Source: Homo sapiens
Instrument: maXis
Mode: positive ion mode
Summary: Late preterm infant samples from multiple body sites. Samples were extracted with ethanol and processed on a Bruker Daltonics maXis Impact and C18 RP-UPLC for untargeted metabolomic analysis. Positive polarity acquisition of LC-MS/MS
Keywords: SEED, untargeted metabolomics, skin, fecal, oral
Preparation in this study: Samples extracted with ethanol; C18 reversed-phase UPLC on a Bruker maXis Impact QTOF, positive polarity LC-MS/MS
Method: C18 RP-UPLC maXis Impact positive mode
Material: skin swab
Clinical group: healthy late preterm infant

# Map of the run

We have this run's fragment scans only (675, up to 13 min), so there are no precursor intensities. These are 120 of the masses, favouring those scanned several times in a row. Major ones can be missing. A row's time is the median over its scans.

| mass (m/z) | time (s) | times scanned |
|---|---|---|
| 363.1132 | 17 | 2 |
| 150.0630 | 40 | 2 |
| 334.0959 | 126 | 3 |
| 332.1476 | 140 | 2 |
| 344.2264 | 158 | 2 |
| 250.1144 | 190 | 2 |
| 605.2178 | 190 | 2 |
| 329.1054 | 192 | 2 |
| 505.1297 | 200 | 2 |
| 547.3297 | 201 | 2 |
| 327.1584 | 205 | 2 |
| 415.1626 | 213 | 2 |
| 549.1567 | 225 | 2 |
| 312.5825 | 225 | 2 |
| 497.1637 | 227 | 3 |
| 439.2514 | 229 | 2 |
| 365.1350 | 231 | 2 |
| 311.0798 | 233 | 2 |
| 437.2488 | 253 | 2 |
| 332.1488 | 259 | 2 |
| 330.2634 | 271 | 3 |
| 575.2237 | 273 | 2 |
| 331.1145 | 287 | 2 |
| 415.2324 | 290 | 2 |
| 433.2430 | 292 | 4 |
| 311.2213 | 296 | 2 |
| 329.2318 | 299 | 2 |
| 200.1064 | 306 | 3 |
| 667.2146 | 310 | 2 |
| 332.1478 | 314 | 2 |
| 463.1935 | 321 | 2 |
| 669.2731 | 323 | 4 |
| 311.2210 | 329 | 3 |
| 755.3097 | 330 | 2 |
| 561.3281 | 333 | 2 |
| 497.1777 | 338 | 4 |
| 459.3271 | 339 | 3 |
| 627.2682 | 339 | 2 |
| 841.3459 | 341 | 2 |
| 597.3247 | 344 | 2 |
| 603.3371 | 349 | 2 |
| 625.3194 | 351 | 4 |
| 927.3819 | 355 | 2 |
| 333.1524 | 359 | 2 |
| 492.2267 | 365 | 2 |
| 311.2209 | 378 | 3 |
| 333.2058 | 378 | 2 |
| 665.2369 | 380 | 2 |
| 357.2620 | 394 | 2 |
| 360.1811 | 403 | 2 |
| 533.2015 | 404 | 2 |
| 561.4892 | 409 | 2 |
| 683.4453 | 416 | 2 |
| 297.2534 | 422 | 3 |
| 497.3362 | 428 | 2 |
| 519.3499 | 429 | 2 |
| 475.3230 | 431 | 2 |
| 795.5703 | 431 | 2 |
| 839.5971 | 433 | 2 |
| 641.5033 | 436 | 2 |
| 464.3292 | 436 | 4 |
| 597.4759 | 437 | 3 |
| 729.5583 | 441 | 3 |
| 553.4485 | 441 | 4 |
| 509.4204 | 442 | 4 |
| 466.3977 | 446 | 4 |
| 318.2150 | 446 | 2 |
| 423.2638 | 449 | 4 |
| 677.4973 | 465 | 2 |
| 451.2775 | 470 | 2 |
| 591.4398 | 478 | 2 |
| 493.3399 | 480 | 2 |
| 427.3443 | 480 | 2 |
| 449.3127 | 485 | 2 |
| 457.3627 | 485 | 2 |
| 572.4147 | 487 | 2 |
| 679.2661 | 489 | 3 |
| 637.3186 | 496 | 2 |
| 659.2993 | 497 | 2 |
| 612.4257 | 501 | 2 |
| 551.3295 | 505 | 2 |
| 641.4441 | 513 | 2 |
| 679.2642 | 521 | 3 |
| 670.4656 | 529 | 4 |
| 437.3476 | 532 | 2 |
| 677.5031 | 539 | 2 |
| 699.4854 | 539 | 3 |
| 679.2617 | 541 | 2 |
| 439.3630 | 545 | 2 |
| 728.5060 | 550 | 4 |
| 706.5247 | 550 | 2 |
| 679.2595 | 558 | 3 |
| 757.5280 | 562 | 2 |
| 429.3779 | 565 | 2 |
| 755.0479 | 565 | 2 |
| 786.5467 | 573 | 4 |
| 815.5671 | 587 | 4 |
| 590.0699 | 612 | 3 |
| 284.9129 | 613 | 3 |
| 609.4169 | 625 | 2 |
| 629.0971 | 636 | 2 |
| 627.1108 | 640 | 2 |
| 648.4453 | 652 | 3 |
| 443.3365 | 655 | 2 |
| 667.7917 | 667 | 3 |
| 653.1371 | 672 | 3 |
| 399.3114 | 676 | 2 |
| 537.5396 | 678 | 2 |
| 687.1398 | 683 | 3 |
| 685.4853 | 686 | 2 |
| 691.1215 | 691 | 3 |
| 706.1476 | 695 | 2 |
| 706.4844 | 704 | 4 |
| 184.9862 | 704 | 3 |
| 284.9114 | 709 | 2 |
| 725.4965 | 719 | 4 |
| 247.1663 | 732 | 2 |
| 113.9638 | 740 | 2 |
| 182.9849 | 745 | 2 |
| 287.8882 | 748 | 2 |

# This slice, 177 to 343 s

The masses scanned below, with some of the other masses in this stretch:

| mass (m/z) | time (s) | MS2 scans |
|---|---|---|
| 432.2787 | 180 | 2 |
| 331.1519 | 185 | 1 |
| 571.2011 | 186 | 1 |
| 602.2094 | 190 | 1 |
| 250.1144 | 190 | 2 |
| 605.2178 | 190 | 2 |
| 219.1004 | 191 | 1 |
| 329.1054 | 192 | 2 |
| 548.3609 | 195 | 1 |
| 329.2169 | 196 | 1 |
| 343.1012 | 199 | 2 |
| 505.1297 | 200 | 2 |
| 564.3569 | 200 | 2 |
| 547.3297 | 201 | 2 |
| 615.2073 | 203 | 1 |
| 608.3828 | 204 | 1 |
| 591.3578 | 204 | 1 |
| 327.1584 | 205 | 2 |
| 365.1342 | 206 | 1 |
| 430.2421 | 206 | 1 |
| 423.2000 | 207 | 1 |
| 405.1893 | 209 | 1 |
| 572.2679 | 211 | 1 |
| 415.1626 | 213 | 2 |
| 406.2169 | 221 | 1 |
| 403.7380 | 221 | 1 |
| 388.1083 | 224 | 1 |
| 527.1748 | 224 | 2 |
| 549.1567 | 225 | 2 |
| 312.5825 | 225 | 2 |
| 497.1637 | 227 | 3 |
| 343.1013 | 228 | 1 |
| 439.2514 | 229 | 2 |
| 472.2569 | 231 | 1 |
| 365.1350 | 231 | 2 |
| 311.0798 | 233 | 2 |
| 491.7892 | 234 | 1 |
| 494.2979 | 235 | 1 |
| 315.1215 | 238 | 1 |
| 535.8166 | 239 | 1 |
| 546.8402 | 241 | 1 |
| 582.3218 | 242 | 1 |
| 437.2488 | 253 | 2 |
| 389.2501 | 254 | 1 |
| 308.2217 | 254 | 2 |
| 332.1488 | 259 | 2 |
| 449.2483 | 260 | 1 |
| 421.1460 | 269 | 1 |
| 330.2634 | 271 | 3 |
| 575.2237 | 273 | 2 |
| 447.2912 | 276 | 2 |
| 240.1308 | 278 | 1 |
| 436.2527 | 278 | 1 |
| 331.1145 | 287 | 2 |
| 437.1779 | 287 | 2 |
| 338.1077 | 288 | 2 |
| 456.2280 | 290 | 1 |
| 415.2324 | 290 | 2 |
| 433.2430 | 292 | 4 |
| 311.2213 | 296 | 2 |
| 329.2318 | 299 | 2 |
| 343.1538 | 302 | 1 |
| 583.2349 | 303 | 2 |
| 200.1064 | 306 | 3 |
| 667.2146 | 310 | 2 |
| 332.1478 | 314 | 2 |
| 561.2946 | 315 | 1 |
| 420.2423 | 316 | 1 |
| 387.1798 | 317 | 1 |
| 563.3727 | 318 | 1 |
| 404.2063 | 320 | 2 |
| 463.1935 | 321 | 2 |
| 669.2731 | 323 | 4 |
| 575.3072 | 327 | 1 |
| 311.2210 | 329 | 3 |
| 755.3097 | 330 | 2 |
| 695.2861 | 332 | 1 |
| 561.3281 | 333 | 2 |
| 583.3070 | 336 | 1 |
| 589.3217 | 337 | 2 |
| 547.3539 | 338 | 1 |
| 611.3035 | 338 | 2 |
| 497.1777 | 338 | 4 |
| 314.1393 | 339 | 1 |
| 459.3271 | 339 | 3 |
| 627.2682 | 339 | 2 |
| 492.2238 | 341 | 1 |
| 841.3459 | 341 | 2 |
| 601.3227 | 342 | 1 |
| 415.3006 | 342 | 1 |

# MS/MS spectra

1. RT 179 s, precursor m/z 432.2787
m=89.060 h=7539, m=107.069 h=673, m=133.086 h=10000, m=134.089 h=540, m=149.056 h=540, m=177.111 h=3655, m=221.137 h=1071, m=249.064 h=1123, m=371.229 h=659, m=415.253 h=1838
Likely Nonaethylene glycol, OCCOCCOCCOCCOCCOCCOCCOCCOCCO (C18H38O10, [M+NH4]+). Likely class: Organooxygen compounds.
Candidates for C18H38O10 [M+NH4]+, with the chance of each: Nonaethylene glycol, OCCOCCOCCOCCOCCOCCOCCOCCOCCO: 86%; other: 14%
Peak formulas, by exact mass: 89.060 C4H9O2+; 107.069 C4H11O3+; 133.086 C6H13O3+; 177.111 C8H17O4+; 221.137 C10H21O5+; 371.229 C16H35O9+ (C2H7NO lost); 415.253 C18H39O10+ (NH3 lost)

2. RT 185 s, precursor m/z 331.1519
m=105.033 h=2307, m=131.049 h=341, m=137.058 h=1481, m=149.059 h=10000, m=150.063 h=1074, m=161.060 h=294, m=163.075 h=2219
Likely formula C19H22O5 ([M+H]+, ion C19H23O5+). This scan alone may not settle the call.
Peak formulas, by exact mass: 105.033 C7H5O+; 149.059 C9H9O2+ (C10H14O3 lost); 163.075 C10H11O2+ (C9H12O3 lost)

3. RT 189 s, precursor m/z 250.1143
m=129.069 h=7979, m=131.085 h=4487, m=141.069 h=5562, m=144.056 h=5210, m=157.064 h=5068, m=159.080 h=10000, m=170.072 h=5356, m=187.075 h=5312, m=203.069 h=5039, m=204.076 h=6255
Ion formula probably C14H17O4+. What was isolated is the M+1 isotope of that ion.

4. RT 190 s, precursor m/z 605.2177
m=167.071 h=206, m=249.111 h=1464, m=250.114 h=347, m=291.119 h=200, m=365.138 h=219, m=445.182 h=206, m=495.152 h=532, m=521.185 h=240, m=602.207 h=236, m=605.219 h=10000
Tentatively COc1cc(C2c3c(cc(OC)c(OC)c3O)CC(CO)C2COC2OC(CO)C(O)C(O)C2O)cc(OC)c1O or a related isomer (C28H38O13, [M+Na]+).
Peak formulas, by exact mass: 167.071 C9H11O3+; 605.219 C28H38NaO13+ precursor

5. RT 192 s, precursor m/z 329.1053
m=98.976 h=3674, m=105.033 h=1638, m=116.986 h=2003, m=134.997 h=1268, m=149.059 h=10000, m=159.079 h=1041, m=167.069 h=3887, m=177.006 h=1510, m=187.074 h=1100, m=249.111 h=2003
Reads as calcium adduct ion (CaC18H20NONa+).

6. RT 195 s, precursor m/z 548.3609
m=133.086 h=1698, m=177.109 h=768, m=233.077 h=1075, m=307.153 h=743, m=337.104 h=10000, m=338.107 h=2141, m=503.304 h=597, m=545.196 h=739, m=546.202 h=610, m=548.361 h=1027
Ion formula probably C24H54NO12+. This scan alone may not settle the call. Some main peaks are unassigned, so the spectrum may be mixed.

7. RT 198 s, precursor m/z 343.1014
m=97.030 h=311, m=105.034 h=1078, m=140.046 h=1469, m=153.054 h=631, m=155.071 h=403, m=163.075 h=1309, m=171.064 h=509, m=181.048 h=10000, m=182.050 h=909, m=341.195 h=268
Tentatively COc1cc(C(=O)OCC2OC(O)C(O)C(O)C2O)cc(OC)c1O or a related isomer (C15H20O10, [M+H-H2O]+).
Candidates for C15H20O10 [M+H-H2O]+, with the chance of each: COc1cc(C(=O)OCC2OC(O)C(O)C(O)C2O)cc(OC)c1O: 42%; Benzoic acid + 1O, 2MeO, O-Hex, COc1cc(C(=O)OC2OC(CO)C(O)C(O)C2O)cc(OC)c1O: 8%; COc1cc(C(=O)OC2C(O)OC(CO)C(O)C2O)cc(OC)c1O: 3%; COc1cc(C(=O)OC2C(O)C(O)OC(CO)C2O)cc(OC)c1O (in silico): 3%; other: 44%
Peak formulas, by exact mass: 105.034 C7H5O+; 153.054 C8H9O3+ (C7H10O6 lost); 155.071 C8H11O3+ (C7H8O6 lost); 163.075 C10H11O2+ (C5H8O7 lost); 171.064 C8H11O4+ (C7H8O5 lost); 181.048 C9H9O4+ (C6H10O5 lost)

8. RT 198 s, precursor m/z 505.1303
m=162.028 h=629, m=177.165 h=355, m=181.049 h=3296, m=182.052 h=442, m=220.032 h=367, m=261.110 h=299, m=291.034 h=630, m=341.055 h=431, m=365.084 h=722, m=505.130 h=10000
Likely formula C22H26O12 ([M+Na]+, ion C22H26NaO12+). Likely class: Tannins.
Candidates for C22H26O12 [M+Na]+, with the chance of each: COc1cc(OC2OC(COC(=O)c3cc(OC)c(O)c(OC)c3)C(O)C(O)C2O)ccc1O: 24%; 4-Hydroxy-2-methoxyphenol 1-O-(6-O-syringoyl)glucoside, COc1cc(O)ccc1OC1OC(COC(=O)c2cc(OC)c(O)c(OC)c2)C(O)C(O)C1O: 22%; other: 54%
Peak formulas, by exact mass: 177.165 C13H21+; 341.055 C14H13O10+ (C8H13NaO2 lost); 505.130 C22H26NaO12+ precursor

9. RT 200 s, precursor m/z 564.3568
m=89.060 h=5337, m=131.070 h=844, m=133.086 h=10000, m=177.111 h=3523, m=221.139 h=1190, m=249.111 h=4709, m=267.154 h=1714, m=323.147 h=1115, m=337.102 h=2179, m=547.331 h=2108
Likely dodecaethylene glycol, OCCOCCOCCOCCOCCOCCOCCOCCOCCOCCOCCOCCO (C24H50O13, [M+NH4]+). Likely class: Organooxygen compounds.
Candidates for C24H50O13 [M+NH4]+, with the chance of each: dodecaethylene glycol, OCCOCCOCCOCCOCCOCCOCCOCCOCCOCCOCCOCCO: 82%; other: 18%
Peak formulas, by exact mass: 89.060 C4H9O2+; 131.070 C6H11O3+; 133.086 C6H13O3+; 177.111 C8H17O4+; 221.139 C10H21O5+; 249.111 C14H17O4+; 337.102 C9H21O13+; 547.331 C24H51O13+ (NH3 lost)

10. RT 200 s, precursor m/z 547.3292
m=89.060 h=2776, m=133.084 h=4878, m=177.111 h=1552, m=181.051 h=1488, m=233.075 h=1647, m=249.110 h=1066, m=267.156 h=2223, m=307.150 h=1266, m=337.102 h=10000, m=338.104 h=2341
Comes out with scan 9, and together they fit one molecule, C24H50O13, as [M+NH4]+ there and [M+H]+ here. Likely dodecaethylene glycol, OCCOCCOCCOCCOCCOCCOCCOCCOCCOCCOCCOCCO (C24H50O13, [M+H]+). Likely class: Organooxygen compounds.
Candidates for C24H50O13 [M+H]+, with the chance of each: dodecaethylene glycol, OCCOCCOCCOCCOCCOCCOCCOCCOCCOCCOCCOCCO: 75%; other: 25%
Peak formulas, by exact mass: 89.060 C4H9O2+; 133.084 C6H13O3+; 177.111 C8H17O4+; 181.051 C9H9O4+; 249.110 C14H17O4+; 337.102 C9H21O13+

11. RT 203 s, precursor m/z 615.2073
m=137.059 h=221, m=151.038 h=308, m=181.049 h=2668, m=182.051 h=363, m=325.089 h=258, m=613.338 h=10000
Ion formula probably C31H35O13+. This scan alone may not settle the call. Some main peaks are unassigned, so the spectrum may be mixed.

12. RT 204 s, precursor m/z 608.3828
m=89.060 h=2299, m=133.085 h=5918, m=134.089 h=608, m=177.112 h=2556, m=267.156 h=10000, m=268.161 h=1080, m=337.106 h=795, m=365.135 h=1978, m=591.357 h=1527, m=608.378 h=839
The ion is C26H58NO14+. Some main peaks are unassigned, so the spectrum may be mixed.

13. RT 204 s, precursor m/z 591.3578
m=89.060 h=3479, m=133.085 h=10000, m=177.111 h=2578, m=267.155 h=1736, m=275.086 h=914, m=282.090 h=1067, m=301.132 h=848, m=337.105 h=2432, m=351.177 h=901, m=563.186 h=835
Likely HO-PEG13-OH, OCCOCCOCCOCCOCCOCCOCCOCCOCCOCCOCCOCCOCCO (C26H54O14, [M+H]+). Likely class: Organooxygen compounds.
Candidates for C26H54O14 [M+H]+, with the chance of each: HO-PEG13-OH, OCCOCCOCCOCCOCCOCCOCCOCCOCCOCCOCCOCCOCCO: 74%; other: 26%
Peak formulas, by exact mass: 89.060 C4H9O2+; 133.085 C6H13O3+; 177.111 C8H17O4+; 301.132 C14H21O7+

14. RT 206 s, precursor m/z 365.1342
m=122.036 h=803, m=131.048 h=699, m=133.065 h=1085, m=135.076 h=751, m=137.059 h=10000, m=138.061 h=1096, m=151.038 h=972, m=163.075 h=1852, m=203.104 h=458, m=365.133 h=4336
Tentatively Di(propylene glycol) dibenzoate, CC(COCC(C)OC(=O)c1ccccc1)OC(=O)c1ccccc1 or a related isomer (C20H22O5, [M+Na]+). This scan alone may not settle the call.
Candidates for C20H22O5 [M+Na]+, with the chance of each: Di(propylene glycol) dibenzoate, CC(COCC(C)OC(=O)c1ccccc1)OC(=O)c1ccccc1: 10%; 3-(3-benzoyloxypropoxy)propyl benzoate, O=C(OCCCOCCCOC(=O)c1ccccc1)c1ccccc1: 5%; 2-(2-benzoyloxypropoxy)propyl benzoate, CC(COC(=O)c1ccccc1)OCC(C)OC(=O)c1ccccc1: 4%; [2-(benzoyloxymethyl)-2-(hydroxymethyl)butyl] benzoate, CCC(CO)(COC(=O)c1ccccc1)COC(=O)c1ccccc1: 3%; other: 78%
Peak formulas, by exact mass: 133.065 C9H9O+; 203.104 C11H16NaO2+ (C9H6O3 lost); 365.133 C20H22NaO5+ precursor

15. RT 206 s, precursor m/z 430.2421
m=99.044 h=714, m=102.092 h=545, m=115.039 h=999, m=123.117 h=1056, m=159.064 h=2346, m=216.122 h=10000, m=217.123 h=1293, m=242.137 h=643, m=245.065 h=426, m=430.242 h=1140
Likely COC(=O)CCC(=O)OCCN1C(C)(C)CC(OC(=O)CCC(=O)OC)CC1(C)C (C21H35NO8, [M+H]+). Likely class: Carboxylic acids and derivatives.
Candidates for C21H35NO8 [M+H]+, with the chance of each: COC(=O)CCC(=O)OCCN1C(C)(C)CC(OC(=O)CCC(=O)OC)CC1(C)C: 78%; other: 22%
Peak formulas, by exact mass: 99.044 C5H7O2+; 102.092 C5H12NO+; 115.039 C5H7O3+; 123.117 C9H15+; 159.064 C7H11O4+; 216.122 C10H18NO4+; 242.137 C12H20NO4+ (C9H16O4 lost); 245.065 C10H13O7+ (C11H23NO lost); 430.242 C21H36NO8+ precursor

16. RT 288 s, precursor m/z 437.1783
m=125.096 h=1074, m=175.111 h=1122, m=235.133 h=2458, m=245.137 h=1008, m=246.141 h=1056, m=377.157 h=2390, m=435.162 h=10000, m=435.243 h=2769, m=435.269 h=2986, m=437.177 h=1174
Likely formula C20H30O9 ([M+Na]+, ion C20H30NaO9+).

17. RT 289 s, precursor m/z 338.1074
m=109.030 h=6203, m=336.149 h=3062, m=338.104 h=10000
Tentatively Diethylene glycol dibenzoate, O=C(OCCOCCOC(=O)c1ccccc1)c1ccccc1 (C18H18O5, [M+Na]+). What was isolated is the M+1 isotope of that ion.

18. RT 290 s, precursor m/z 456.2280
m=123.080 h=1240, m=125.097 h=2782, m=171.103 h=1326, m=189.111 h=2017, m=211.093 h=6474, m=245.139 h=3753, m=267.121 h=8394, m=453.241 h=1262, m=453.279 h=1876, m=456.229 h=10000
Ion formula probably C21H36NaO9+.

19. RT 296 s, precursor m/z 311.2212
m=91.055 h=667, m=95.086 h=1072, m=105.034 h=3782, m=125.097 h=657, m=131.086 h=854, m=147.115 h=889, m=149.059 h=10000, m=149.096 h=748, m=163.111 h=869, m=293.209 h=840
Likely formula C18H30O4 ([M+H]+, ion C18H31O4+).
Peak formulas, by exact mass: 91.055 C7H7+; 95.086 C7H11+; 105.034 C7H5O+; 125.097 C8H13O+ (C10H18O3 lost); 131.086 C10H11+; 149.059 C9H9O2+; 149.096 C10H13O+ (C8H18O3 lost); 163.111 C11H15O+ (C7H16O3 lost); 293.209 C18H29O3+ (H2O lost)

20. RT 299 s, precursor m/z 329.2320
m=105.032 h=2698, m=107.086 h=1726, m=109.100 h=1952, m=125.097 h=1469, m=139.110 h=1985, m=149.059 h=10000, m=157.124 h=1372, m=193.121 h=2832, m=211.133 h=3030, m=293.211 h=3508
A weak lead: FA 18:2;O3, C18H32O5, [M+H]+.
Peak formulas, by exact mass: 105.032 C7H5O+; 107.086 C8H11+; 109.100 C8H13+; 125.097 C8H13O+; 139.110 C9H15O+ (C9H18O4 lost); 149.059 C9H9O2+; 157.124 C9H17O2+ (C9H16O3 lost); 211.133 C12H19O3+ (C6H14O2 lost); 293.211 C18H29O3+ (2 H2O lost)

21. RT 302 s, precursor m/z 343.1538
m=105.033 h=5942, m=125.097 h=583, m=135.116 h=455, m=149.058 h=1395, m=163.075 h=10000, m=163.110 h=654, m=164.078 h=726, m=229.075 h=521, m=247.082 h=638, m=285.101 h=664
Tentatively Di(propylene glycol) dibenzoate, CC(COCC(C)OC(=O)c1ccccc1)OC(=O)c1ccccc1 (C20H22O5, [M+H]+). Likely class: Benzene and substituted derivatives.
Candidates for C20H22O5 [M+H]+, with the chance of each: Di(propylene glycol) dibenzoate, CC(COCC(C)OC(=O)c1ccccc1)OC(=O)c1ccccc1: 59%; 2-(2-benzoyloxypropoxy)propyl benzoate, CC(COC(=O)c1ccccc1)OCC(C)OC(=O)c1ccccc1: 11%; 3-(3-benzoyloxypropoxy)propyl benzoate, O=C(OCCCOCCCOC(=O)c1ccccc1)c1ccccc1: 10%; 2-(1-benzoyloxypropan-2-yloxy)propyl benzoate, CC(COC(=O)c1ccccc1)OC(C)COC(=O)c1ccccc1: 9%; other: 11%
Peak formulas, by exact mass: 105.033 C7H5O+; 125.097 C8H13O+; 135.116 C10H15+; 149.058 C9H9O2+ (C11H14O3 lost); 163.075 C10H11O2+ (C10H12O3 lost)

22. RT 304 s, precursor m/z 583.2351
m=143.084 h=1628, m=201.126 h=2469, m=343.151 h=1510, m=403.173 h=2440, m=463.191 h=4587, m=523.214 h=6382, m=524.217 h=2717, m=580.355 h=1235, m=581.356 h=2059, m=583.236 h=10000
Likely formula C26H40O13 ([M+Na]+, ion C26H40NaO13+).
Peak formulas, by exact mass: 343.151 C18H24NaO5+; 403.173 C20H28NaO7+ (C6H12O6 lost); 463.191 C22H32NaO9+ (C4H8O4 lost); 523.214 C24H36NaO11+ (C2H4O2 lost); 583.236 C26H40NaO13+ precursor

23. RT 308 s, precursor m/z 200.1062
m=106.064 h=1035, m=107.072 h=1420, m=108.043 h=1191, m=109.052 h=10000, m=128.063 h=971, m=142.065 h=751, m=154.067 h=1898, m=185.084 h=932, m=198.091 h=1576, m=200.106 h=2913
Likely formula C13H13NO ([M+H]+, ion C13H14NO+). Likely class: Benzene and substituted derivatives.
Candidates for C13H13NO [M+H]+, with the chance of each: 4-(2-methylanilino)phenol, Cc1ccccc1Nc1ccc(O)cc1: 21%; other: 79%
Peak formulas, by exact mass: 106.064 C7H8N+ (C6H6O lost); 108.043 C6H6NO+ (C7H8 lost); 142.065 C10H8N+ (C3H6O lost); 154.067 C11H8N+ (C2H6O lost); 200.106 C13H14NO+ precursor

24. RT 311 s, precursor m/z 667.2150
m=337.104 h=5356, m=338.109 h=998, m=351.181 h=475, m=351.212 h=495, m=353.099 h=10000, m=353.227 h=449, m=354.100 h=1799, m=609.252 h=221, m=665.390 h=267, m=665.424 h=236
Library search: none. Candidate ion formulas, none certain: C38H35O11+, score 0.16.

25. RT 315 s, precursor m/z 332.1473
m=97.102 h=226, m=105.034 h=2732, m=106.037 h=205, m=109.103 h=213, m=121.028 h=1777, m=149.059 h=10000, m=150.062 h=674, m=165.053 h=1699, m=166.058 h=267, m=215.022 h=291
Likely Diethylene glycol dibenzoate, O=C(OCCOCCOC(=O)c1ccccc1)c1ccccc1 (C18H18O5, [M+NH4]+). Likely class: Benzene and substituted derivatives. This scan alone may not settle the call.
Candidates for C18H18O5 [M+NH4]+, with the chance of each: Diethylene glycol dibenzoate, O=C(OCCOCCOC(=O)c1ccccc1)c1ccccc1: 82%; other: 18%
Peak formulas, by exact mass: 105.034 C7H5O+ benzoyl; 121.028 C7H5O2+; 149.059 C9H9O2+ (C9H13NO3 lost); 165.053 C9H9O3+ (C9H13NO2 lost)

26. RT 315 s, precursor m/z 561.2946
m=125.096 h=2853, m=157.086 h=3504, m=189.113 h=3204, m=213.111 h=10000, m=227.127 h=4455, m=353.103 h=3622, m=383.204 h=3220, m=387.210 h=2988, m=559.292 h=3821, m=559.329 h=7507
Ion formula probably C27H45O12+.
Peak formulas, by exact mass: 125.096 C8H13O+; 157.086 C8H13O3+; 189.113 C9H17O4+; 213.111 C11H17O4+; 227.127 C12H19O4+; 383.204 C20H31O7+ (C7H14O5 lost)

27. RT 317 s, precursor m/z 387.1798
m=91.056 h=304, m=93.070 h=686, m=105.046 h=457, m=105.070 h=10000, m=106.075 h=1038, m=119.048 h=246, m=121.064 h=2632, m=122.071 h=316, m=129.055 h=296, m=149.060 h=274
Tentatively Cc1ccc(C2OC3COC(c4ccc(C)cc4)OC3C(C(O)CO)O2)cc1 (C22H26O6, [M+H]+).
Candidates for C22H26O6 [M+H]+, with the chance of each: Cc1ccc(C2OC3COC(c4ccc(C)cc4)OC3C(C(O)CO)O2)cc1: 51%; Cc1ccc(C2OCC(C3OC(c4ccc(C)cc4)OC3C(O)CO)O2)cc1: 5%; Cc1ccc(C2OCC(C(O)C(O)C3COC(c4ccc(C)cc4)O3)O2)cc1: 4%; other: 40%
Peak formulas, by exact mass: 93.070 C7H9+; 105.070 C8H9+; 121.064 C8H9O+

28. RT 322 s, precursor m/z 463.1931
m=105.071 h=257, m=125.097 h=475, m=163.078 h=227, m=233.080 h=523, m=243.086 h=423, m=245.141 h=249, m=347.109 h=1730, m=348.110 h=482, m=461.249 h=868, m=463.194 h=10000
Ion formula probably C22H32NaO9+. This scan alone may not settle the call.
Peak formulas, by exact mass: 105.071 C8H9+; 125.097 C8H13O+; 245.141 C12H21O5+; 347.109 C16H20NaO7+ (C6H12O2 lost); 463.194 C22H32NaO9+ precursor

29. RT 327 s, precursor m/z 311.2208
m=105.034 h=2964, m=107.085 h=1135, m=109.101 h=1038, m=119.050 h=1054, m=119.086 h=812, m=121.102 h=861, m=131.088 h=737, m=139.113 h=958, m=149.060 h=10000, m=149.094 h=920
The ion is C18H31O4+. This scan alone may not settle the call.
Peak formulas, by exact mass: 105.034 C7H5O+; 107.085 C8H11+; 109.101 C8H13+; 119.050 C8H7O+; 119.086 C9H11+ (C9H20O4 lost); 121.102 C9H13+ (C9H18O4 lost); 139.113 C9H15O+ (C9H16O3 lost); 149.060 C9H9O2+

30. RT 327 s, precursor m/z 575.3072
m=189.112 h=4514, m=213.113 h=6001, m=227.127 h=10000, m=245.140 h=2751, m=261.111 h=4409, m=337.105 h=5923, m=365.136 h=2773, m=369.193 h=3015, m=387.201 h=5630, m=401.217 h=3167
Ion formula probably C28H47O12+.
Peak formulas, by exact mass: 189.112 C9H17O4+; 213.113 C11H17O4+; 227.127 C12H19O4+; 245.140 C12H21O5+; 261.111 C15H17O4+; 369.193 C19H29O7+; 387.201 C19H31O8+ (C9H16O4 lost); 401.217 C20H33O8+ (C8H14O4 lost)

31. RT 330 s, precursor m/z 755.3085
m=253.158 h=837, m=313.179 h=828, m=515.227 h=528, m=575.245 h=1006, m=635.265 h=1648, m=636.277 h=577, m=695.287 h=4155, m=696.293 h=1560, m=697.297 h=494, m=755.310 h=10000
Ion formula probably C34H52NaO17+.
Peak formulas, by exact mass: 575.245 C28H40NaO11+ (C6H12O6 lost); 695.287 C32H48NaO15+ (C2H4O2 lost); 755.310 C34H52NaO17+ precursor

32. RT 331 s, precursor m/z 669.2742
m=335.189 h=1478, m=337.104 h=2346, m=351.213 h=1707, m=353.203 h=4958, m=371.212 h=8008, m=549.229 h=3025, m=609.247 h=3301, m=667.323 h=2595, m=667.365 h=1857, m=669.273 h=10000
Likely formula C30H46O15 ([M+Na]+, ion C30H46NaO15+).

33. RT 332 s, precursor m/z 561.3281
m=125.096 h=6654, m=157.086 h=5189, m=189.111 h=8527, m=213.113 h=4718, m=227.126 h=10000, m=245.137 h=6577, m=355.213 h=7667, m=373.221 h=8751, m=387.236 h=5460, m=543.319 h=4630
Ion formula probably C28H49O11+.
Peak formulas, by exact mass: 125.096 C8H13O+; 157.086 C8H13O3+; 189.111 C9H17O4+; 213.113 C11H17O4+; 227.126 C12H19O4+; 245.137 C12H21O5+; 355.213 C19H31O6+; 373.221 C19H33O7+ (C9H16O4 lost); 387.236 C20H35O7+ (C8H14O4 lost); 543.319 C28H47O10+ (H2O lost)

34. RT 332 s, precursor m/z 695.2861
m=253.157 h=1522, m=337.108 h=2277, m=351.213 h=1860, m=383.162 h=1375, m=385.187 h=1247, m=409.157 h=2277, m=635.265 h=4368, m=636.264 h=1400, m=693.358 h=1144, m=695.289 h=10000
Likely formula C32H48O15 ([M+Na]+, ion C32H48NaO15+). This scan alone may not settle the call.
Peak formulas, by exact mass: 409.157 C13H29O14+; 635.265 C30H44NaO13+ (C2H4O2 lost); 695.289 C32H48NaO15+ precursor

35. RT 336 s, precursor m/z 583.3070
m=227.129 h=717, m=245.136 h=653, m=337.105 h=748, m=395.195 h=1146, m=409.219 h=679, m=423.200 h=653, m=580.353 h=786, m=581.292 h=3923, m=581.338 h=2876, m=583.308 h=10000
Ion formula probably C28H48NaO11+. This scan alone may not settle the call.

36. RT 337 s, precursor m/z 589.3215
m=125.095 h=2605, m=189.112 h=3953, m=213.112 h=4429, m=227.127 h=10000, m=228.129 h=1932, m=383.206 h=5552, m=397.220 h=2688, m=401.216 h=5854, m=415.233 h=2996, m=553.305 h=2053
Ion formula probably C29H49O12+.
Peak formulas, by exact mass: 125.095 C8H13O+; 189.112 C9H17O4+; 213.112 C11H17O4+; 227.127 C12H19O4+; 383.206 C20H31O7+; 397.220 C21H33O7+ (C8H16O5 lost); 401.216 C20H33O8+ (C9H16O4 lost); 415.233 C21H35O8+ (C8H14O4 lost); 553.305 C29H45O10+ (2 H2O lost)

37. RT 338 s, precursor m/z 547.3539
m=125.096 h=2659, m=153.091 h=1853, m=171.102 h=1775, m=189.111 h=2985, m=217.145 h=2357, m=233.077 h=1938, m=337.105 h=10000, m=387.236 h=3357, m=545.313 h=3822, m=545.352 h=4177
Ion formula probably C28H51O10+. This scan alone may not settle the call.

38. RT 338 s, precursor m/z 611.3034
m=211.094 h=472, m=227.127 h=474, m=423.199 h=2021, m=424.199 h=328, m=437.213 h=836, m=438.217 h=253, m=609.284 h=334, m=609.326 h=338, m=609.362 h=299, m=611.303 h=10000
Ion formula probably C29H48NaO12+.
Peak formulas, by exact mass: 211.094 C9H16NaO4+; 611.303 C29H48NaO12+ precursor

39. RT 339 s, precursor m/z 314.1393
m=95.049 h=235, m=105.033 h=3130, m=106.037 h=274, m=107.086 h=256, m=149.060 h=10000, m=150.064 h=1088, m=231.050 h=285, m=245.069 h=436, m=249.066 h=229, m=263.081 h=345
The ion is C18H20NO4+. This scan alone may not settle the call.
Peak formulas, by exact mass: 105.033 C7H5O+; 149.060 C9H9O2+ (C9H11NO2 lost)

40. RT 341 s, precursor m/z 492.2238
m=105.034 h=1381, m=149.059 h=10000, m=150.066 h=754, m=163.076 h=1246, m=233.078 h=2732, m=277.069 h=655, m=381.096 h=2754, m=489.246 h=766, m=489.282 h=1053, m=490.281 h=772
Likely formula C25H30O9 ([M+NH4]+, ion C25H34NO9+). Likely class: Benzene and substituted derivatives. Another ion of the same compound would help confirm this.
Peak formulas, by exact mass: 105.034 C7H5O+; 149.059 C9H9O2+; 163.076 C10H11O2+; 277.069 C14H13O6+

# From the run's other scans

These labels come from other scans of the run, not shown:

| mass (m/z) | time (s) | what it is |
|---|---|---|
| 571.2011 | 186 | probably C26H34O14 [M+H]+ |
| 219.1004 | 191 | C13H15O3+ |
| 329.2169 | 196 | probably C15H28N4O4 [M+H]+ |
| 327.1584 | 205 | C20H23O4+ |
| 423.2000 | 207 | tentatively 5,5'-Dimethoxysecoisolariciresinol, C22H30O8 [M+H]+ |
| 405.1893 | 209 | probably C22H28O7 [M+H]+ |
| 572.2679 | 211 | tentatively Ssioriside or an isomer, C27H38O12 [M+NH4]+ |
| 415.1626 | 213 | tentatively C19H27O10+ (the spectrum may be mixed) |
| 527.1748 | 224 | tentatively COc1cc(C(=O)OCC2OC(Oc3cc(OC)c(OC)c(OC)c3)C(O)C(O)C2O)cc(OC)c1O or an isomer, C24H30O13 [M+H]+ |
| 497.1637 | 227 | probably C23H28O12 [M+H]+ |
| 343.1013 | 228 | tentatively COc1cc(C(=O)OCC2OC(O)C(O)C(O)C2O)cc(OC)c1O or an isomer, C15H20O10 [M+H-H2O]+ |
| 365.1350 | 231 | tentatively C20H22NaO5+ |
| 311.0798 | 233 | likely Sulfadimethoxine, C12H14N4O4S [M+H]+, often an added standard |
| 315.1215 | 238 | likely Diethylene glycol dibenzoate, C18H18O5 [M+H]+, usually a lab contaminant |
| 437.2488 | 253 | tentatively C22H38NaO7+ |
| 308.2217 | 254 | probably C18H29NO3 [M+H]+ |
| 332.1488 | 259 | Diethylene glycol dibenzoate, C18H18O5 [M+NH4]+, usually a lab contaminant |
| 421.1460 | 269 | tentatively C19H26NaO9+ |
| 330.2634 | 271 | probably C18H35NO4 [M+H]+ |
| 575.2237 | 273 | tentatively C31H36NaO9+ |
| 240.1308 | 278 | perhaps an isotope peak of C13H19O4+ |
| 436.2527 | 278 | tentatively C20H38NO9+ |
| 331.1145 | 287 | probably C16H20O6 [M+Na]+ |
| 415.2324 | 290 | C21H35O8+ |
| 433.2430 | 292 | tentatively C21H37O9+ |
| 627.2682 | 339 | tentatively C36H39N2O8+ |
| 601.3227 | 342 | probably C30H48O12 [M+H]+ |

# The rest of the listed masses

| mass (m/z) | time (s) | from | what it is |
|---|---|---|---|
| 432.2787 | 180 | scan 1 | likely Nonaethylene glycol, C18H38O10 [M+NH4]+, usually a lab contaminant |
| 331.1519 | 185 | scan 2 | probably C19H22O5 [M+H]+ |
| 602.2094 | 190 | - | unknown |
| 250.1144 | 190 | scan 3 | perhaps an isotope peak of C14H17O4+ |
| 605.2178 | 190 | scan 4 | tentatively COc1cc(C2c3c(cc(OC)c(OC)c3O)CC(CO)C2COC2OC(CO)C(O)C(O)C2O)cc(OC)c1O or an isomer, C28H38O13 [M+Na]+ |
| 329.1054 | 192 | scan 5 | probably a calcium adduct ion |
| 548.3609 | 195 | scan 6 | tentatively C24H54NO12+ (the spectrum may be mixed) |
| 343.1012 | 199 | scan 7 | tentatively COc1cc(C(=O)OCC2OC(O)C(O)C(O)C2O)cc(OC)c1O or an isomer, C15H20O10 [M+H-H2O]+ |
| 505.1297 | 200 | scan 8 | probably C22H26O12 [M+Na]+ |
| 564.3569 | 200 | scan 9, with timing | probably [M+NH4]+ of the molecule that gives 547.3297 (likely dodecaethylene glycol), usually a lab contaminant |
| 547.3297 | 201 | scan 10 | likely dodecaethylene glycol, C24H50O13 [M+H]+, usually a lab contaminant |
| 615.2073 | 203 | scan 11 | tentatively C31H35O13+ (the spectrum may be mixed) |
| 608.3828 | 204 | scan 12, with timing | probably [M+NH4]+ of the molecule that gives 591.3578 (likely HO-PEG13-OH), usually a lab contaminant |
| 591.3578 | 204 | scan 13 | likely HO-PEG13-OH, C26H54O14 [M+H]+, usually a lab contaminant |
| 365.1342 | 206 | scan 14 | tentatively Di(propylene glycol) dibenzoate or an isomer, C20H22O5 [M+Na]+, usually a lab contaminant |
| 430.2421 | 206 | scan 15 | likely COC(=O)CCC(=O)OCCN1C(C)(C)CC(OC(=O)CCC(=O)OC)CC1(C)C, C21H35NO8 [M+H]+, usually a lab contaminant |
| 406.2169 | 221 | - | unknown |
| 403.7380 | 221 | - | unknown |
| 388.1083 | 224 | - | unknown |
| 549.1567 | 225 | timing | probably [M+Na]+ of the molecule that gives 527.1748 (C24H30O13) |
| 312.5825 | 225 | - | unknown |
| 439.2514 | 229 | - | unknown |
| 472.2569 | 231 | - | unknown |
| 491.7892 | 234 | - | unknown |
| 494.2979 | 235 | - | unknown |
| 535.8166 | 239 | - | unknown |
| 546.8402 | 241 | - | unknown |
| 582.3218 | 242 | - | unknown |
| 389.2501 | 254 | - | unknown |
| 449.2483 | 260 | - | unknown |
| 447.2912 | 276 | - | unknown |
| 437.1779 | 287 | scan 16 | probably C20H30O9 [M+Na]+ |
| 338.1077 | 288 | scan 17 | perhaps an isotope peak of C18H18NaO5+ |
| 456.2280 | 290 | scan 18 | perhaps an isotope peak of C21H36NaO9+ |
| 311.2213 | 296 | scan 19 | probably C18H30O4 [M+H]+ |
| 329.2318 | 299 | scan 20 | tentatively FA 18:2;O3, C18H32O5 [M+H]+ |
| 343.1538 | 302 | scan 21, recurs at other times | tentatively Di(propylene glycol) dibenzoate, C20H22O5 [M+H]+, usually a lab contaminant (perhaps background, or a peak's tail) |
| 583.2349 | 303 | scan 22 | probably C26H40O13 [M+Na]+ |
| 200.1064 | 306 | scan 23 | probably C13H13NO [M+H]+ |
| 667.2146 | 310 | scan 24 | unknown |
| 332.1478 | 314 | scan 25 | likely Diethylene glycol dibenzoate, C18H18O5 [M+NH4]+, usually a lab contaminant |
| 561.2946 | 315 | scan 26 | tentatively C27H45O12+ |
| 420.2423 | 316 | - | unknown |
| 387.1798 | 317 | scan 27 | tentatively Cc1ccc(C2OC3COC(c4ccc(C)cc4)OC3C(C(O)CO)O2)cc1, C22H26O6 [M+H]+ |
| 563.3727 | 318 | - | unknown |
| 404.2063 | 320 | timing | probably [M+NH4]+ of the molecule that gives 387.1798 (C22H26O6) |
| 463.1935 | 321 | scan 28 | tentatively C22H32NaO9+ |
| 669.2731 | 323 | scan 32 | probably C30H46O15 [M+Na]+ |
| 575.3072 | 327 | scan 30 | tentatively C28H47O12+ |
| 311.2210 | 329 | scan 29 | probably C18H31O4+ |
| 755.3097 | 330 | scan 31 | tentatively C34H52NaO17+ |
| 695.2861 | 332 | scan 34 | probably C32H48O15 [M+Na]+ |
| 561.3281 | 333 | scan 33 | tentatively C28H49O11+ |
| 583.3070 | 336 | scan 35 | tentatively C28H48NaO11+ |
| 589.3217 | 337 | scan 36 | tentatively C29H49O12+ |
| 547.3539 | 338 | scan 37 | tentatively C28H51O10+ |
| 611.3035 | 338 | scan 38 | tentatively C29H48NaO12+ |
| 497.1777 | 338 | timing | probably [M+Na]+ of the molecule that gives 492.2238 (C25H30O9) |
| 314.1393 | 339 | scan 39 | probably C18H20NO4+ |
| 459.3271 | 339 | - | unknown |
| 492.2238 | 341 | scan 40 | probably C25H30O9 [M+NH4]+ |
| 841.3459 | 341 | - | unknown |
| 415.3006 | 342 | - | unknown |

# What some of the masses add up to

- At 201 s, 2 masses probably come from one molecule, likely dodecaethylene glycol (C24H50O13), usually a lab contaminant: 547.3297 [M+H]+ and 564.3569 [M+NH4]+.
- At 204 s, 2 masses probably come from one molecule, likely HO-PEG13-OH (C26H54O14), usually a lab contaminant: 591.3578 [M+H]+ and 608.3828 [M+NH4]+.
- At 224 s, 2 masses probably come from one molecule, tentatively COc1cc(C(=O)OCC2OC(Oc3cc(OC)c(OC)c(OC)c3)C(O)C(O)C2O)cc(OC)c1O or an isomer (C24H30O13): 527.1748 [M+H]+ and 549.1567 [M+Na]+.
- At 317 s, 2 masses probably come from one molecule, tentatively Cc1ccc(C2OC3COC(c4ccc(C)cc4)OC3C(C(O)CO)O2)cc1 (C22H26O6): 387.1798 [M+H]+ and 404.2063 [M+NH4]+.
- At 341 s, 2 masses probably come from one molecule, C25H30O9: 492.2238 [M+NH4]+ and 497.1777 [M+Na]+.